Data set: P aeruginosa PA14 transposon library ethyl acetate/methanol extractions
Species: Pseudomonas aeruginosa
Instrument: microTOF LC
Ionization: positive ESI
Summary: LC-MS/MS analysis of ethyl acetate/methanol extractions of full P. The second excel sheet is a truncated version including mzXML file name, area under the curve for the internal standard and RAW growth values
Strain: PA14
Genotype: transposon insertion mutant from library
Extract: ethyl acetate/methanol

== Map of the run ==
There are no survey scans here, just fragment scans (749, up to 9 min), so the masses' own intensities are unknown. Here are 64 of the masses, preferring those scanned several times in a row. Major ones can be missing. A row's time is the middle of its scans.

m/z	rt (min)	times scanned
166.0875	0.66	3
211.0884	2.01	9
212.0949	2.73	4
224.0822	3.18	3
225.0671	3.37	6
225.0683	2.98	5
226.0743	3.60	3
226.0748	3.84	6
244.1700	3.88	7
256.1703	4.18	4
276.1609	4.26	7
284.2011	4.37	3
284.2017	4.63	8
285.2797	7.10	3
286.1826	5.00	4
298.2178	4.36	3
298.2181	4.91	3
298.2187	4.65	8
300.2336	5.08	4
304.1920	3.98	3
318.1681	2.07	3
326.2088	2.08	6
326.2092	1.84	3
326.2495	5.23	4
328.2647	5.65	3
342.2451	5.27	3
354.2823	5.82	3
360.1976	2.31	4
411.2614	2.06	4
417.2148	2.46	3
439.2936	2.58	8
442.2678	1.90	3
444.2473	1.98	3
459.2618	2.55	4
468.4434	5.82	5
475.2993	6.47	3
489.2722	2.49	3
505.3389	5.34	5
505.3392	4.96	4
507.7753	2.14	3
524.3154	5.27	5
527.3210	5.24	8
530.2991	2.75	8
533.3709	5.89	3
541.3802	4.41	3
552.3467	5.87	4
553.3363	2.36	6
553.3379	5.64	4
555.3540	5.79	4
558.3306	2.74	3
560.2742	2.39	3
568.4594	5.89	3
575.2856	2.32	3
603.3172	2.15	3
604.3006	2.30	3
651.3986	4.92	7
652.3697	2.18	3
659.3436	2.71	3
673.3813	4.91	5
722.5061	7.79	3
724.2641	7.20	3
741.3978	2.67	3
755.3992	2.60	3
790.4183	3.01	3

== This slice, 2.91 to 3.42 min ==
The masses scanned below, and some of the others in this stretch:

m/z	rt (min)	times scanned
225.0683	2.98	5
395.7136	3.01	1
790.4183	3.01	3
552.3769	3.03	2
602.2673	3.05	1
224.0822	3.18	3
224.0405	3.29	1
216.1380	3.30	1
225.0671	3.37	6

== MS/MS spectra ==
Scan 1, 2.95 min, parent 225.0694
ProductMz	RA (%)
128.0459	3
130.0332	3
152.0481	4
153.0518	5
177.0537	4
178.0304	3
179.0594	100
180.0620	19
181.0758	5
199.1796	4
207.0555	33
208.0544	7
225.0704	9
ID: Best structure, with high confidence: phenazine-1-carboxylic acid, O=C(O)c1cccc2nc3ccccc3nc12 (C13H8N2O2, [M+H]+). Estimated probability 0.95. Likely class: Diazanaphthalenes.
Candidates for C13H8N2O2 [M+H]+, with the chance of each:
phenazine-1-carboxylic acid, O=C(O)c1cccc2nc3ccccc3nc12 (95%)
none of these (5%)
Fragment ions:
152.0481 C11H6N+ (loss of C2H3NO2)
179.0594 C12H7N2+ (loss of CH2O2)
181.0758 C12H9N2+ (loss of CO2)
207.0555 C13H7N2O+ (loss of H2O)

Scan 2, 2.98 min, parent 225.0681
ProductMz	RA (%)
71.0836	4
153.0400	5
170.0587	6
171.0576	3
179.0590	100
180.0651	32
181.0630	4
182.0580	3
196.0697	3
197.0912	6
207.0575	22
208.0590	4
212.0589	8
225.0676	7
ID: Best structure, with high confidence: phenazine-1-carboxylic acid, O=C(O)c1cccc2nc3ccccc3nc12 (C13H8N2O2, [M+H]+). Estimated probability 0.93. Likely class: Diazanaphthalenes.
Candidates for C13H8N2O2 [M+H]+, with the chance of each:
phenazine-1-carboxylic acid, O=C(O)c1cccc2nc3ccccc3nc12 (93%)
none of these (7%)
Fragment ions:
170.0587 C11H8NO+ (loss of C2HNO)
179.0590 C12H7N2+ (loss of CH2O2)
207.0575 C13H7N2O+ (loss of H2O)
225.0676 C13H9N2O2+ (precursor)

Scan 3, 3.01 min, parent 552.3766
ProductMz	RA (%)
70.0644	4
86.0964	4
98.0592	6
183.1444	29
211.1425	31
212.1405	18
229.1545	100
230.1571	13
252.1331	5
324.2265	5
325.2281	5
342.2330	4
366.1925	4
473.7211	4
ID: Likely formula C28H49N5O6 ([M+H]+, ion C28H50N5O6+). Estimated probability 0.93.
Candidates for C28H49N5O6 [M+H]+, with the chance of each:
CC(C)CC(N)C(=O)N1CCCC1C(=O)NC(CC(C)C)C(=O)N1CCCC1C(=O)NC(CC(C)C)C(=O)O (17%)
CCC(C)C(N)C(=O)N1CCCC1C(=O)NC(C(=O)N1CCCC1C(=O)NC(C(=O)O)C(C)CC)C(C)CC (in silico) (16%)
none of these (67%)
Fragment ions:
70.0644 C4H8N+
86.0964 C5H12N+
98.0592 C5H8NO+
212.1405 C10H18N3O2+
229.1545 C11H21N2O3+
342.2330 C12H32N5O6+

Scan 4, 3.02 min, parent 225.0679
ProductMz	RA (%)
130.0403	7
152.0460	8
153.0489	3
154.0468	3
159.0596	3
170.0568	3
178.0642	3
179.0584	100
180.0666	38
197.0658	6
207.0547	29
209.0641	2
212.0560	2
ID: Best structure, with high confidence: phenazine-1-carboxylic acid, O=C(O)c1cccc2nc3ccccc3nc12 (C13H8N2O2, [M+H]+). Estimated probability 0.94. Likely class: Diazanaphthalenes.
Candidates for C13H8N2O2 [M+H]+, with the chance of each:
phenazine-1-carboxylic acid, O=C(O)c1cccc2nc3ccccc3nc12 (94%)
none of these (6%)
Fragment ions:
179.0584 C12H7N2+ (loss of CH2O2)
207.0547 C13H7N2O+ (loss of H2O)

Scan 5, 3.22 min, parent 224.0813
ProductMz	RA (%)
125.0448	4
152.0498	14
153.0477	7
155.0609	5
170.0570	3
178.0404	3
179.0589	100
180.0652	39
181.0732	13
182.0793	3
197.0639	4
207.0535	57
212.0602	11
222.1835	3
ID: Likely formula C13H9N3O ([M+H]+, ion C13H10N3O+). Estimated probability 0.95. Likely class: Diazanaphthalenes.
Candidates for C13H9N3O [M+H]+, with the chance of each:
phenazine-1-carboxamide, NC(=O)c1cccc2nc3ccccc3nc12 (43%)
none of these (57%)
Fragment ions:
152.0498 C11H6N+ (loss of C2H4N2O)
155.0609 C10H7N2+ (loss of C3H3NO)
179.0589 C12H7N2+ (loss of CH3NO)
207.0535 C13H7N2O+ (loss of NH3)

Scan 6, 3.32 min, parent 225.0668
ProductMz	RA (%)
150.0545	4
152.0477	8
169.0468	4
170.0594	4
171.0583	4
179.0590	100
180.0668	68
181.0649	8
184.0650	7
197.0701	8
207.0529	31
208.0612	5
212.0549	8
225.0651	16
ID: Best structure, with high confidence: phenazine-1-carboxylic acid, O=C(O)c1cccc2nc3ccccc3nc12 (C13H8N2O2, [M+H]+). Estimated probability 0.95.
Candidates for C13H8N2O2 [M+H]+, with the chance of each:
phenazine-1-carboxylic acid, O=C(O)c1cccc2nc3ccccc3nc12 (95%)
none of these (5%)
Fragment ions:
152.0477 C11H6N+ (loss of C2H3NO2)
170.0594 C11H8NO+ (loss of C2HNO)
179.0590 C12H7N2+ (loss of CH2O2)
197.0701 C12H9N2O+ (loss of CO)
207.0529 C13H7N2O+ (loss of H2O)
225.0651 C13H9N2O2+ (precursor)

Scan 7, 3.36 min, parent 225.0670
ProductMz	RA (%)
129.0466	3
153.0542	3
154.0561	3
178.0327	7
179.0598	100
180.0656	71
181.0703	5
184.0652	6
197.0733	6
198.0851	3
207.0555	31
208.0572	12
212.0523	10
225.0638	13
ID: Best structure, with high confidence: phenazine-1-carboxylic acid, O=C(O)c1cccc2nc3ccccc3nc12 (C13H8N2O2, [M+H]+). Estimated probability 0.96. Likely class: Diazanaphthalenes.
Candidates for C13H8N2O2 [M+H]+, with the chance of each:
phenazine-1-carboxylic acid, O=C(O)c1cccc2nc3ccccc3nc12 (96%)
none of these (4%)
Fragment ions:
179.0598 C12H7N2+ (loss of CH2O2)
207.0555 C13H7N2O+ (loss of H2O)
225.0638 C13H9N2O2+ (precursor)

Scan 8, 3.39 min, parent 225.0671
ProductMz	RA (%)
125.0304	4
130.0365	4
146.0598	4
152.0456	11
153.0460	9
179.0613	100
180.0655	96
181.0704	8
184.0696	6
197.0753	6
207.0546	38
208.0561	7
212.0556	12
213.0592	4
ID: Best structure, with high confidence: phenazine-1-carboxylic acid, O=C(O)c1cccc2nc3ccccc3nc12 (C13H8N2O2, [M+H]+). Estimated probability 0.95. Likely class: Diazanaphthalenes.
Candidates for C13H8N2O2 [M+H]+, with the chance of each:
phenazine-1-carboxylic acid, O=C(O)c1cccc2nc3ccccc3nc12 (95%)
none of these (5%)
Fragment ions:
179.0613 C12H7N2+ (loss of CH2O2)
207.0546 C13H7N2O+ (loss of H2O)

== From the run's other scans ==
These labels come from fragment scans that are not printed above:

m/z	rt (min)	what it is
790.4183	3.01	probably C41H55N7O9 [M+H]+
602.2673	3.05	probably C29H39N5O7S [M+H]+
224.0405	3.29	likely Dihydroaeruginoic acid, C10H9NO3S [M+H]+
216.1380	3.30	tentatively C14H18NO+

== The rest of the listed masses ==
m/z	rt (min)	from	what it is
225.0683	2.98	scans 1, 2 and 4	phenazine-1-carboxylic acid, C13H8N2O2 [M+H]+
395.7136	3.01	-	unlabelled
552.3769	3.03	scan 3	probably C28H49N5O6 [M+H]+
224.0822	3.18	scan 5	probably C13H9N3O [M+H]+
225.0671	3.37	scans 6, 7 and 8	phenazine-1-carboxylic acid, C13H8N2O2 [M+H]+